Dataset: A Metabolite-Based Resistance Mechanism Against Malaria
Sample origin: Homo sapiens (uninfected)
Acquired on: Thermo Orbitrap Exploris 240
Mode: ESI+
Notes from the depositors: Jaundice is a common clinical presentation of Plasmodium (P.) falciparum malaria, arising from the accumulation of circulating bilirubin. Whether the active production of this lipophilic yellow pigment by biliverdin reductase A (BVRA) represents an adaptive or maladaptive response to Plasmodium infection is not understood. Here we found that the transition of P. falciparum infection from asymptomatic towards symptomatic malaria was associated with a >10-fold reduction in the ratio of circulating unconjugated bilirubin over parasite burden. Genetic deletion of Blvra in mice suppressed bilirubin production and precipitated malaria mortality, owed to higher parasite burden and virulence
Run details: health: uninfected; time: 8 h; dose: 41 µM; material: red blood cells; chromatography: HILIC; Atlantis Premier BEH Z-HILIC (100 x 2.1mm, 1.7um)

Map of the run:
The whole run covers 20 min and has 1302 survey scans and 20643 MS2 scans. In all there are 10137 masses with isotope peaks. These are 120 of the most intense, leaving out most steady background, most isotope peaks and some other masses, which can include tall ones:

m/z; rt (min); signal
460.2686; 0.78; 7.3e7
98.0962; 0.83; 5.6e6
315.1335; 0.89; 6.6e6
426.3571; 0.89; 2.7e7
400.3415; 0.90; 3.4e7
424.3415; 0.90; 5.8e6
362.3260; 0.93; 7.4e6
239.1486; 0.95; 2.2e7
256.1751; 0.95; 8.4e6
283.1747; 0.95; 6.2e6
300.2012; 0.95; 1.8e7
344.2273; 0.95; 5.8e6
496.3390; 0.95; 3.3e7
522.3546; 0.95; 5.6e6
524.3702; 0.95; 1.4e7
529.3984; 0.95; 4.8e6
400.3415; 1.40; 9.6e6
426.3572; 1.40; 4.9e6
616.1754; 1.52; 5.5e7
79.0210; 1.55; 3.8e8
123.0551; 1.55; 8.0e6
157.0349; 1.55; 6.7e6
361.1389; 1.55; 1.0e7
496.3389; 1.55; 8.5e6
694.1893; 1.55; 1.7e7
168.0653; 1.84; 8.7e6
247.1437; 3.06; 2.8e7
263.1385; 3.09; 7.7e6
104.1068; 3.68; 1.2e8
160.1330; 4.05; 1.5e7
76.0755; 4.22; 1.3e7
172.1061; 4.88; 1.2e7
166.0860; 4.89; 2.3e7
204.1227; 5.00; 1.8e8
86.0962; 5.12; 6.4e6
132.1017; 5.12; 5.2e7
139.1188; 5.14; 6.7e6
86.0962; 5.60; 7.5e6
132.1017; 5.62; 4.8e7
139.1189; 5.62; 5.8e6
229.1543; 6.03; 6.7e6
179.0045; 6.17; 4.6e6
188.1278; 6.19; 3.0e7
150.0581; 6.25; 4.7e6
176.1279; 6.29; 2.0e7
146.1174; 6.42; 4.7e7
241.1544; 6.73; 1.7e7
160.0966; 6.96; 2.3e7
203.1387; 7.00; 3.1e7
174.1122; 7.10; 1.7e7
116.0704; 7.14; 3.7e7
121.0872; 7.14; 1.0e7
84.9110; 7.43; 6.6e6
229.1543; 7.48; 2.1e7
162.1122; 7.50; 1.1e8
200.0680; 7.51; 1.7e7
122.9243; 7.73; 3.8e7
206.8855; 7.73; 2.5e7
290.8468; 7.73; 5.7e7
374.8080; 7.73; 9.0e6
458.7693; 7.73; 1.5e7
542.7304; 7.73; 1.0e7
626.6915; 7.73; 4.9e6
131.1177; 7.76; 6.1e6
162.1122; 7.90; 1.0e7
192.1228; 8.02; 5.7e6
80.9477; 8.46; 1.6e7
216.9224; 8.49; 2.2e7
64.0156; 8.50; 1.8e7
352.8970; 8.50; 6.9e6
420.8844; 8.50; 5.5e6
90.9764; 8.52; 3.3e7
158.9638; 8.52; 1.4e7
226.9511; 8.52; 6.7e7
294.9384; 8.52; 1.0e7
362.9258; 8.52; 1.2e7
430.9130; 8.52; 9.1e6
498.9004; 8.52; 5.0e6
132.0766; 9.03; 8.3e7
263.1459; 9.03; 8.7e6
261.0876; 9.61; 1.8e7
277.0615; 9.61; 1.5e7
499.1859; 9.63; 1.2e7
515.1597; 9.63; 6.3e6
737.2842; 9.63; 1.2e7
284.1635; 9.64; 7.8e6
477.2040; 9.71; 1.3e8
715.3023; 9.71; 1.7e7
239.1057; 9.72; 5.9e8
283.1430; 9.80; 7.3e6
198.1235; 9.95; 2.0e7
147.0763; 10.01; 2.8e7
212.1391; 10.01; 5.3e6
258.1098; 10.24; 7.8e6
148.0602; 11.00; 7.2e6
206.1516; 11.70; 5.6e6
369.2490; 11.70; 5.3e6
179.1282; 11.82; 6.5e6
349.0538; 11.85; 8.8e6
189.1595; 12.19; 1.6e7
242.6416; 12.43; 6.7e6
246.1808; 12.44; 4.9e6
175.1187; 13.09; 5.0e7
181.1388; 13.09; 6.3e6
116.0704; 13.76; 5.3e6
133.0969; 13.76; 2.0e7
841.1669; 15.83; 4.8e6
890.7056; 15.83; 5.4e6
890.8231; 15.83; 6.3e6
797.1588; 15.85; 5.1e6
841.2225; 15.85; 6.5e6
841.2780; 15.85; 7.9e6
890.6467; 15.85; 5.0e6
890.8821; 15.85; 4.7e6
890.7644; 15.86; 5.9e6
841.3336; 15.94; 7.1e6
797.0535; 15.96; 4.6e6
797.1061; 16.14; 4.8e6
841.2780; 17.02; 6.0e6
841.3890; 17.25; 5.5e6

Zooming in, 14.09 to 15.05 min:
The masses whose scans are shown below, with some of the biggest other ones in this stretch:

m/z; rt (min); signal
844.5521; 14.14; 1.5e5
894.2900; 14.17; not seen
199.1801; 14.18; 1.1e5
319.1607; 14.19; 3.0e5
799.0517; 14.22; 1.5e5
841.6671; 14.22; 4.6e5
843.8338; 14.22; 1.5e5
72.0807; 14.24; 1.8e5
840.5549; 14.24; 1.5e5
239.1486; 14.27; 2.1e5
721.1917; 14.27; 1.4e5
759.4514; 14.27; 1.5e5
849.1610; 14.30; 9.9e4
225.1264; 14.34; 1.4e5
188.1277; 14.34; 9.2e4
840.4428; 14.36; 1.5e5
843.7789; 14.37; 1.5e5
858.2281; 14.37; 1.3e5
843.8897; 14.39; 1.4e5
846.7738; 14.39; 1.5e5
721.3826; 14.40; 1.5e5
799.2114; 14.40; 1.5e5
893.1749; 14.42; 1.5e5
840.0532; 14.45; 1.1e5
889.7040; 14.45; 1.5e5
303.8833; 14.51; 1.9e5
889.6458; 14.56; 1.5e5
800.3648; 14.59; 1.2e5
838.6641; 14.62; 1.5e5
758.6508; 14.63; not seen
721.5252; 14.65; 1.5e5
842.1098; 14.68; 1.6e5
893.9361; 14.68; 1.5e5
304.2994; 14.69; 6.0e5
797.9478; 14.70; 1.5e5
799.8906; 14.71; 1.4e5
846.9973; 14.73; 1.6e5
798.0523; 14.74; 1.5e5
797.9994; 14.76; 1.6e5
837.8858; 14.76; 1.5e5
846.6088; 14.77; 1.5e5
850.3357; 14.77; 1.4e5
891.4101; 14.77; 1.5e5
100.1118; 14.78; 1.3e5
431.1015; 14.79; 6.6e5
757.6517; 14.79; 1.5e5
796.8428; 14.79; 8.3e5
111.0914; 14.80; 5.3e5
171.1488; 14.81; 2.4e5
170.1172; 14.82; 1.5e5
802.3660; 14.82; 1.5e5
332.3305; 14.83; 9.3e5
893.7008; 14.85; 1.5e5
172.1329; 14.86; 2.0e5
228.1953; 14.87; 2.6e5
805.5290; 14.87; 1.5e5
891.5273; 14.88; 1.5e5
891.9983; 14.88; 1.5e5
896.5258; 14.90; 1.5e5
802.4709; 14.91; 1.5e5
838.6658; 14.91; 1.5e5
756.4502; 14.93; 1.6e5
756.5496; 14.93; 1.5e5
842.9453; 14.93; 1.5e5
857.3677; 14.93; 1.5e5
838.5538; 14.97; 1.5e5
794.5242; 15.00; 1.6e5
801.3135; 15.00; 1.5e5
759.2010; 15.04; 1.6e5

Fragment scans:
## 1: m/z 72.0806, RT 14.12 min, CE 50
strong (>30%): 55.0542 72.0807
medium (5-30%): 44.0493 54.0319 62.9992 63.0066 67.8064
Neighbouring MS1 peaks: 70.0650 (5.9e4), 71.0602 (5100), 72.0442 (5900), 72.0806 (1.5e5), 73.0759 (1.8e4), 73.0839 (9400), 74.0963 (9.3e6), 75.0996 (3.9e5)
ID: C4H10N+; most likely C4H9N as [M+H]+. No structure assigned.
Peaks: 44.0493 C2H6N+ (C2H4 lost); 55.0542 C4H7+ (NH3 lost); 72.0807 C4H10N+ precursor

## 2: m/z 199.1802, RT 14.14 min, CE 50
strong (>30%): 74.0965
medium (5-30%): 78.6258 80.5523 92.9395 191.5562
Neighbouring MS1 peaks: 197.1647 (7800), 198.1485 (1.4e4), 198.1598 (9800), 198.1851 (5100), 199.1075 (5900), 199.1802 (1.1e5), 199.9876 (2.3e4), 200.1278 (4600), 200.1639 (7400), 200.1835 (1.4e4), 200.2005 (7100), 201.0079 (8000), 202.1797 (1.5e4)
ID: The ion is C11H23N2O+. This scan alone may not settle the call. Much of the strong signal is not assigned to this ion.

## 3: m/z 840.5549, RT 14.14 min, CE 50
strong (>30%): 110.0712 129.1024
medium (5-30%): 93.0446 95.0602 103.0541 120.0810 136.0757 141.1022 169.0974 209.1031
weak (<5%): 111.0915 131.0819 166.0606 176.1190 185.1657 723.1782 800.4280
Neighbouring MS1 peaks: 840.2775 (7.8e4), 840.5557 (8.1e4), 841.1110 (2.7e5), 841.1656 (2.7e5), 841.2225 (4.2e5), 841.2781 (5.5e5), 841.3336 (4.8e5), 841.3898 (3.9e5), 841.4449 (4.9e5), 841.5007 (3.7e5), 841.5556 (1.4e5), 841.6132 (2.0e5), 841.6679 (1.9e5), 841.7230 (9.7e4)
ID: Small ions: 169.0974 C8H13N2O2+, 141.1022 C7H13N2O+, 136.0757 C8H10NO+, 129.1024 C6H13N2O+, 120.0810 C8H10N+, 110.0712 C5H8N3+, 103.0541 C8H7+, 95.0602 C5H7N2+, 93.0446 C5H5N2+. Possible markers: 120.0810 (phenylalanine immonium), 110.0712 (histidine immonium). No formula scored well. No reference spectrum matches. The spectrum may be mixed.

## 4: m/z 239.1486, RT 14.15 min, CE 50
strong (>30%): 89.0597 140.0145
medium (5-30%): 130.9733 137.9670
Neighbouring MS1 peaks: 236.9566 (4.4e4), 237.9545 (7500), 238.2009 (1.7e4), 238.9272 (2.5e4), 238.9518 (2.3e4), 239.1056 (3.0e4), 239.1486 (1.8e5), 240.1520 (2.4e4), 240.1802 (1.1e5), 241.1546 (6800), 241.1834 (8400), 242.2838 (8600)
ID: C10H23O6+; most likely C10H22O6 as [M+H]+. No structure assigned.
Structure candidates for C10H22O6 [M+H]+, most likely first: pentaethylene glycol, OCCOCCOCCOCCOCCO (0.48); something else (0.52)
Peaks: 89.0597 C4H9O2+ (C6H14O4 lost)

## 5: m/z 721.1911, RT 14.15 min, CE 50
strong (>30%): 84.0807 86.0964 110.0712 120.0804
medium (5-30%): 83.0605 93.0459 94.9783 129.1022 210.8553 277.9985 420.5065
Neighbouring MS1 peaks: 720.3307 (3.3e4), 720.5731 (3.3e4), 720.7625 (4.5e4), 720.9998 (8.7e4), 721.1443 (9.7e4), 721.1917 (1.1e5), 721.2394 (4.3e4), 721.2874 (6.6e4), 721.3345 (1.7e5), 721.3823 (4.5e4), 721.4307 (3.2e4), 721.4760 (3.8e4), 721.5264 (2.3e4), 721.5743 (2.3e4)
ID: Small ions: 129.1022 C6H13N2O+, 120.0804 C8H10N+, 110.0712 C5H8N3+, 86.0964 C5H12N+, 84.0807 C5H10N+, 83.0605 C4H7N2+. Possible markers: 120.0804 (phenylalanine immonium), 110.0712 (histidine immonium), 86.0964 (leucine or isoleucine immonium). No formula scored well. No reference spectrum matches. The spectrum may be mixed.

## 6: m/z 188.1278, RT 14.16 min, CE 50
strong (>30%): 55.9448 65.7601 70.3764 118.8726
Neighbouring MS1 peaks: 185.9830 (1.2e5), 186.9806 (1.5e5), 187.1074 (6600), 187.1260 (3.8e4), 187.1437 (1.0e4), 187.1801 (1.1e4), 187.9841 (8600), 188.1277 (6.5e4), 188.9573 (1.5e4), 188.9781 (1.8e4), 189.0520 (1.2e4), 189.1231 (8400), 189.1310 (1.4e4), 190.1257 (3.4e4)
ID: Best ion formula, uncertain: C9H18NO3+. This scan alone may not settle the call. Much of the strong signal is not assigned to this ion.

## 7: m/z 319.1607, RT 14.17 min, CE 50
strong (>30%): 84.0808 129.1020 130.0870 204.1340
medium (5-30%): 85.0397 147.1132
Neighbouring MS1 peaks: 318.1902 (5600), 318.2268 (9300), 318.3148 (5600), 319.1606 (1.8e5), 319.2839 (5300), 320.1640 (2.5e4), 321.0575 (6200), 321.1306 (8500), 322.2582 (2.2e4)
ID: Tentatively aspartylglycyllysine, NCCCCC(NC(=O)CNC(=O)C(N)CC(=O)O)C(=O)O or a related isomer (C12H22N4O6, [M+H]+).
Peaks: 84.0808 C5H10N+; 85.0397 C3H5N2O+; 129.1020 C6H13N2O+ (C6H10N2O5 lost); 130.0870 C6H12NO2+ (C6H11N3O4 lost); 147.1132 C6H15N2O2+ (C6H8N2O4 lost); 204.1340 C8H18N3O3+ (C4H5NO3 lost)

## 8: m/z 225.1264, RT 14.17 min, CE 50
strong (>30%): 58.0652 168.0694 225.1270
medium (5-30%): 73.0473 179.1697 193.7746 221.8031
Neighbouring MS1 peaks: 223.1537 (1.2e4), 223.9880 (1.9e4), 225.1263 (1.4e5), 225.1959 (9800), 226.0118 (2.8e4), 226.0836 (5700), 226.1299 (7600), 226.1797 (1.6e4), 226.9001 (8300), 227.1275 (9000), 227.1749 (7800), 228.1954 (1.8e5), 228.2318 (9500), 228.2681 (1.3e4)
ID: C8H21N2O3S+; most likely C8H20N2O3S as [M+H]+. No structure assigned.
Peaks: 58.0652 C3H8N+ (C5H13NO3S lost); 168.0694 C5H14NO3S+ (C3H7N lost); 225.1270 C8H21N2O3S+ precursor

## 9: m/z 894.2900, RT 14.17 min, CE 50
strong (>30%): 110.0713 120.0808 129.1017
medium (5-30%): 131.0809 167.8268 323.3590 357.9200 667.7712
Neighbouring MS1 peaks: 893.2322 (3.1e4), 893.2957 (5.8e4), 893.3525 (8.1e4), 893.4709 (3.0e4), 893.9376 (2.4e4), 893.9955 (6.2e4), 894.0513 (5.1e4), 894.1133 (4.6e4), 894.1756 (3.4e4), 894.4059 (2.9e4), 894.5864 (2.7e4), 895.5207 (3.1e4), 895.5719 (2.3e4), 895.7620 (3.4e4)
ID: Small ions: 129.1017 C6H13N2O+, 120.0808 C8H10N+, 110.0713 C5H8N3+. Possible markers: 120.0808 (phenylalanine immonium), 110.0713 (histidine immonium). No formula scored well. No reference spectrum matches.

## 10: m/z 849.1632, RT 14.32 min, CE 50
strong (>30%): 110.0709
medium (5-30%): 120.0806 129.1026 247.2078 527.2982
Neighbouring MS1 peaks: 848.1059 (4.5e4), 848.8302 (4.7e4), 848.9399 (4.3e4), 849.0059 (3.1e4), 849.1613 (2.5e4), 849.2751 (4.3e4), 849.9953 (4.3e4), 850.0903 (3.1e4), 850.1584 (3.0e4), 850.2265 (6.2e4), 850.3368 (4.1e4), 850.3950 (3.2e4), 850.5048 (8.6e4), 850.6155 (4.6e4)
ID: Small ions: 129.1026 C6H13N2O+, 120.0806 C8H10N+, 110.0709 C5H8N3+. Possible markers: 120.0806 (phenylalanine immonium), 110.0709 (histidine immonium). No formula scored well. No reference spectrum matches. The spectrum may be mixed.

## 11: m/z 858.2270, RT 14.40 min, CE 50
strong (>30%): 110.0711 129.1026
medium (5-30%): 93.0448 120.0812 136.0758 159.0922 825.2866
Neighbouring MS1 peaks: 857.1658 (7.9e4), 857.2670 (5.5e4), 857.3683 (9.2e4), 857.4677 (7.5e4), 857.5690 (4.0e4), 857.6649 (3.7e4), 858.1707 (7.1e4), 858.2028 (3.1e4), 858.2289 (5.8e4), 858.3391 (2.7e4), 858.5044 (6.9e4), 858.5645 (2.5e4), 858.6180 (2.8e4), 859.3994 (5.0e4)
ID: Small ions: 136.0758 C8H10NO+, 129.1026 C6H13N2O+, 110.0711 C5H8N3+, 93.0448 C5H5N2+. Possible markers: 110.0711 (histidine immonium). No formula scored well. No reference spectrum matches. The spectrum may be mixed.

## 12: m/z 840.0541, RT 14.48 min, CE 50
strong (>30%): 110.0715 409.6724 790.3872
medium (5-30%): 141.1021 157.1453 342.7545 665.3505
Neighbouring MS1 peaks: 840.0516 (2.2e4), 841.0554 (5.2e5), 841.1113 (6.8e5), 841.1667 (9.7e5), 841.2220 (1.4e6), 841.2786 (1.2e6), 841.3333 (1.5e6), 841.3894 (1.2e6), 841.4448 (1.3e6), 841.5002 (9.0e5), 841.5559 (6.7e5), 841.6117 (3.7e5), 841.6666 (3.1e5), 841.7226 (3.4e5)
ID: Small ions: 141.1021 C7H13N2O+, 110.0715 C5H8N3+. Possible markers: 110.0715 (histidine immonium). No formula scored well. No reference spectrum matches. The spectrum may be mixed.

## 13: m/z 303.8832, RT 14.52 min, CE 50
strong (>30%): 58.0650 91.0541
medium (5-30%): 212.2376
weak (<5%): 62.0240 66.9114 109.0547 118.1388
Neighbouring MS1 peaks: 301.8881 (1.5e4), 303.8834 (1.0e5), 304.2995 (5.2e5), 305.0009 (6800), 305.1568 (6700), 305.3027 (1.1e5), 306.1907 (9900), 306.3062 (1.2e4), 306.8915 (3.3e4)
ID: Small ions: 91.0541 C7H7+, 58.0650 C3H8N+. Possible markers: 91.0541 (benzyl or tropylium). No formula scored well. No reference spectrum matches. The spectrum may be mixed.

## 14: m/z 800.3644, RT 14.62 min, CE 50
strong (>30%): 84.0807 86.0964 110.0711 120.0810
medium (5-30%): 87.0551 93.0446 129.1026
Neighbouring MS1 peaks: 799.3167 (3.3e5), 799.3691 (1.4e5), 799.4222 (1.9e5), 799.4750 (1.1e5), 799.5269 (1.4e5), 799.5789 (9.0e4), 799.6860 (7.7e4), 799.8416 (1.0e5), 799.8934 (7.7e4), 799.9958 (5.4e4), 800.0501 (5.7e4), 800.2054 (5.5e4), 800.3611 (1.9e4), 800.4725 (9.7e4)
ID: Small ions: 129.1026 C6H13N2O+, 120.0810 C8H10N+, 110.0711 C5H8N3+, 93.0446 C5H5N2+, 87.0551 C3H7N2O+, 86.0964 C5H12N+, 84.0807 C5H10N+. Possible markers: 120.0810 (phenylalanine immonium), 110.0711 (histidine immonium), 86.0964 (leucine or isoleucine immonium). No formula scored well. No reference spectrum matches. The spectrum may be mixed.

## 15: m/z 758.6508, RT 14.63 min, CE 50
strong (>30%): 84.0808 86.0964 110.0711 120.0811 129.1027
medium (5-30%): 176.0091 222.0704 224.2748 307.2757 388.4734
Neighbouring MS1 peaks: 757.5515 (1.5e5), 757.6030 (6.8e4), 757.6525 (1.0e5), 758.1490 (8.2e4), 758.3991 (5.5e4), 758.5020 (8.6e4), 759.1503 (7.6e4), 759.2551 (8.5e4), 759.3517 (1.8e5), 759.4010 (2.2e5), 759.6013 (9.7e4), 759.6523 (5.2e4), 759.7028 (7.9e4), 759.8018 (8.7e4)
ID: Small ions: 120.0811 C8H10N+, 110.0711 C5H8N3+, 86.0964 C5H12N+, 84.0808 C5H10N+. Possible markers: 120.0811 (phenylalanine immonium), 110.0711 (histidine immonium), 86.0964 (leucine or isoleucine immonium). No formula scored well. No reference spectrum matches.

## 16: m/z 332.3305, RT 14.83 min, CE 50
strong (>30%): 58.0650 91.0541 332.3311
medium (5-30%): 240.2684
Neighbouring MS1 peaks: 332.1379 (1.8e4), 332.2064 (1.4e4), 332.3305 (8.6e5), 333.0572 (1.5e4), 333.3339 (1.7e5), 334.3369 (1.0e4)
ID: The ion is C23H42N+. Likely class: Benzene and substituted derivatives.
Peaks: 58.0650 C3H8N+; 91.0541 C7H7+; 240.2684 C16H34N+ (C7H8 lost); 332.3311 C23H42N+ precursor

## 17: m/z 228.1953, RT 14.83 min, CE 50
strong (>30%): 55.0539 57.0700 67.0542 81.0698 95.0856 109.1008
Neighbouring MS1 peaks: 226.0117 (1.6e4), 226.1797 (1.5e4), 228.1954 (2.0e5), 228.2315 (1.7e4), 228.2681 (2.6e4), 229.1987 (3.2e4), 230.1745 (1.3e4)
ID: The ion is C13H26NO2+.
Peaks: 55.0539 C4H7+ (C9H19NO2 lost); 57.0700 C4H9+ (C9H17NO2 lost); 67.0542 C5H7+ (C8H19NO2 lost); 81.0698 C6H9+ (C7H17NO2 lost); 95.0856 C7H11+ (C6H15NO2 lost); 109.1008 C8H13+ (C5H13NO2 lost)

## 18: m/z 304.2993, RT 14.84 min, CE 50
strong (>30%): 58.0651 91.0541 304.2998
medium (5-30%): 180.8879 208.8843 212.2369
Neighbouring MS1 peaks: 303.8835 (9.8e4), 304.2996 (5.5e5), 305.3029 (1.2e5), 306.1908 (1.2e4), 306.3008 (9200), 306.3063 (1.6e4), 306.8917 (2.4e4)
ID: Benzododecinium, CCCCCCCCCCCC[N+](C)(C)Cc1ccccc1 or a close isomer (C21H38N, [M]+).
Peaks: 58.0651 C3H8N+; 91.0541 C7H7+; 212.2369 C14H30N+ (C7H8 lost); 304.2998 C21H38N+ precursor

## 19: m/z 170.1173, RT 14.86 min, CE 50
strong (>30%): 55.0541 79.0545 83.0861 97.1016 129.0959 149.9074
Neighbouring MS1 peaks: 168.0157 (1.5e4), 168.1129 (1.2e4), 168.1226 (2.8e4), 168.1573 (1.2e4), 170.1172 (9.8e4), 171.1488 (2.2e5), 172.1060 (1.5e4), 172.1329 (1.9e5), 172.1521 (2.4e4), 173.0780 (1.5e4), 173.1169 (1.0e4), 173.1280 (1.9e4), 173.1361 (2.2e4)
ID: The ion is C9H16NO2+.
Peaks: 55.0541 C4H7+ (C5H9NO2 lost); 79.0545 C6H7+ (C3H9NO2 lost); 83.0861 C6H11+ (C3H5NO2 lost); 97.1016 C7H13+ (C2H3NO2 lost)

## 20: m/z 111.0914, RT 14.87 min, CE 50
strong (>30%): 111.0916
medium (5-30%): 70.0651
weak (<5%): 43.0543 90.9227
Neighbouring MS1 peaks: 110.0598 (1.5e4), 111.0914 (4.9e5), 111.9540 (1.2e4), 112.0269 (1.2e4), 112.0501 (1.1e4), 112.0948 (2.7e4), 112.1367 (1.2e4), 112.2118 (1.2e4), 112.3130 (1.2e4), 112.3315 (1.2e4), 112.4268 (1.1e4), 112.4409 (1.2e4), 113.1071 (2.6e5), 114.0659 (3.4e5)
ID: The ion is C6H11N2+.
Peaks: 43.0543 C3H7+ (C3H4N2 lost); 70.0651 C4H8N+ (C2H3N lost); 111.0916 C6H11N2+ precursor

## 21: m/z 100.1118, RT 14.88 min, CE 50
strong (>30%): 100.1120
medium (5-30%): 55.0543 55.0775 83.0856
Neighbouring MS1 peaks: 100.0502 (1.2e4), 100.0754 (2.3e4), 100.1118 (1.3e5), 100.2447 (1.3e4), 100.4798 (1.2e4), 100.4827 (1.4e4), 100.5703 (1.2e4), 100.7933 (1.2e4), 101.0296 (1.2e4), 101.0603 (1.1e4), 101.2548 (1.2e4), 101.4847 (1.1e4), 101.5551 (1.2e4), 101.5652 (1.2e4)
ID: The ion is C6H14N+.
Peaks: 55.0543 C4H7+ (C2H7N lost); 83.0856 C6H11+ (NH3 lost); 100.1120 C6H14N+ precursor

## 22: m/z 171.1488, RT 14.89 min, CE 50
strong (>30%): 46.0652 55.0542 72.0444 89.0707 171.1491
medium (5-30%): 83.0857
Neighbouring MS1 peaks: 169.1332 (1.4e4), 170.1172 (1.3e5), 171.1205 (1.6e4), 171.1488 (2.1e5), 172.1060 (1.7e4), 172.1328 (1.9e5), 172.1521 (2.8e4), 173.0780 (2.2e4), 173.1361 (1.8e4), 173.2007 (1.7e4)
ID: [M+H]+ of C9H18N2O: 3-Cyclohexyl-1,1-dimethylurea, CN(C)C(=O)NC1CCCCC1.
Structure candidates for C9H18N2O [M+H]+, most likely first: 3-Cyclohexyl-1,1-dimethylurea, CN(C)C(=O)NC1CCCCC1 (0.92); something else (0.08)
Peaks: 46.0652 C2H8N+ (C7H11NO lost); 55.0542 C4H7+ (C5H12N2O lost); 72.0444 C3H6NO+ (C6H13N lost); 83.0857 C6H11+ (piece *C1CCCCC1); 89.0707 C3H9N2O+ (C6H10 lost); 171.1491 C9H19N2O+ precursor

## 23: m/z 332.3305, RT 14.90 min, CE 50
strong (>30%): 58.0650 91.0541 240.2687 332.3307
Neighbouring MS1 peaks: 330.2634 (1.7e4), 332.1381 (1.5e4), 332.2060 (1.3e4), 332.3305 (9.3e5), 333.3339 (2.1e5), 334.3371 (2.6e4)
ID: Benzyl-dimethyl-tetradecylammonium, CCCCCCCCCCCCCC[N+](C)(C)Cc1ccccc1 or a close isomer (C23H42N, [M]+). Likely class: Benzene and substituted derivatives.
Peaks: 58.0650 C3H8N+; 91.0541 C7H7+; 240.2687 C16H34N+ (C7H8 lost); 332.3307 C23H42N+ precursor

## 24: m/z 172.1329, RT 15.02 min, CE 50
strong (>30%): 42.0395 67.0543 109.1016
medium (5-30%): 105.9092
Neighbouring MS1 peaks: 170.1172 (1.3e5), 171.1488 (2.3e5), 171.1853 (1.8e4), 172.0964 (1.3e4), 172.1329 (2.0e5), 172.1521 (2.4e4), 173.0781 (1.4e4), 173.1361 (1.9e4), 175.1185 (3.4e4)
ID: The ion is C9H18NO2+.
Peaks: 67.0543 C5H7+ (C4H11NO2 lost); 109.1016 C8H13+ (CH5NO2 lost)

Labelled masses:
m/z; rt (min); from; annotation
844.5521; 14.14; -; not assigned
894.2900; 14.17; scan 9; not assigned
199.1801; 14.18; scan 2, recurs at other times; probably C11H23N2O+ (the spectrum may be mixed) (perhaps background, or a peak's tail)
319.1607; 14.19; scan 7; tentatively aspartylglycyllysine or an isomer, C12H22N4O6 [M+H]+
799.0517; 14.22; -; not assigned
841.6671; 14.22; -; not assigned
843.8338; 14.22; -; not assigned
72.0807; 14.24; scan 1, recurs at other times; probably C4H9N [M+H]+ (perhaps background, or a peak's tail)
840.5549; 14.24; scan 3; not assigned
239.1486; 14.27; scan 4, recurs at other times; probably C10H22O6 [M+H]+ (perhaps background, or a peak's tail)
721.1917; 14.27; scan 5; not assigned
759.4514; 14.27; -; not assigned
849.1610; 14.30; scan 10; not assigned
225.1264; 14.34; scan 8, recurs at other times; probably C8H20N2O3S [M+H]+ (perhaps background, or a peak's tail)
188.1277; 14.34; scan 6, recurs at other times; tentatively C9H18NO3+ (the spectrum may be mixed) (perhaps background, or a peak's tail)
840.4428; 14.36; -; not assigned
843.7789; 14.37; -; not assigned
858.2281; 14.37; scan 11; not assigned
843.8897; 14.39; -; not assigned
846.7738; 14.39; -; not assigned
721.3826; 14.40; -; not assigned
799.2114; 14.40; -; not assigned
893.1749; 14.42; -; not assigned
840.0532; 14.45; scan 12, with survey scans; probably an isotope peak of 839.7200
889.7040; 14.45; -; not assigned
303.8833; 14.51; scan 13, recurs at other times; not assigned (perhaps background, or a peak's tail)
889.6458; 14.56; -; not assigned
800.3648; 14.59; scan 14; not assigned
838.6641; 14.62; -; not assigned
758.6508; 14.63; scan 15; not assigned
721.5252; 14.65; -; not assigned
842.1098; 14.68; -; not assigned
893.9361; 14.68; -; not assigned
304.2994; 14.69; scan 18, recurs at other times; Benzododecinium or an isomer, C21H38N [M]+, usually a lab contaminant (perhaps background, or a peak's tail)
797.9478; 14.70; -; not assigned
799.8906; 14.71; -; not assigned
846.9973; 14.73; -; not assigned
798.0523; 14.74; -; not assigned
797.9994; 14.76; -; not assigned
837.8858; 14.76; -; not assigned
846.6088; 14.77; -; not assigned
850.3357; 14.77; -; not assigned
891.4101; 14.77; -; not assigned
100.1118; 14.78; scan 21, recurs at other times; C6H14N+ (perhaps background, or a peak's tail)
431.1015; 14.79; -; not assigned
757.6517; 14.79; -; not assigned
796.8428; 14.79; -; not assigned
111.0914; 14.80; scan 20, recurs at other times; C6H11N2+ (perhaps background, or a peak's tail)
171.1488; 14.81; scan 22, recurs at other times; 3-Cyclohexyl-1,1-dimethylurea, C9H18N2O [M+H]+ (perhaps background, or a peak's tail)
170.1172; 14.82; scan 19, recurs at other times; C9H16NO2+ (perhaps background, or a peak's tail)
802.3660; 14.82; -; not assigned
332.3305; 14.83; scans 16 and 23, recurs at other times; Benzyl-dimethyl-tetradecylammonium or an isomer, C23H42N [M]+, usually a lab contaminant (perhaps background, or a peak's tail)
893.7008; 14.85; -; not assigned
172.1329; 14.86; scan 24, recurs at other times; C9H18NO2+ (perhaps background, or a peak's tail)
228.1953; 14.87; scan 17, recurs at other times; C13H26NO2+ (perhaps background, or a peak's tail)
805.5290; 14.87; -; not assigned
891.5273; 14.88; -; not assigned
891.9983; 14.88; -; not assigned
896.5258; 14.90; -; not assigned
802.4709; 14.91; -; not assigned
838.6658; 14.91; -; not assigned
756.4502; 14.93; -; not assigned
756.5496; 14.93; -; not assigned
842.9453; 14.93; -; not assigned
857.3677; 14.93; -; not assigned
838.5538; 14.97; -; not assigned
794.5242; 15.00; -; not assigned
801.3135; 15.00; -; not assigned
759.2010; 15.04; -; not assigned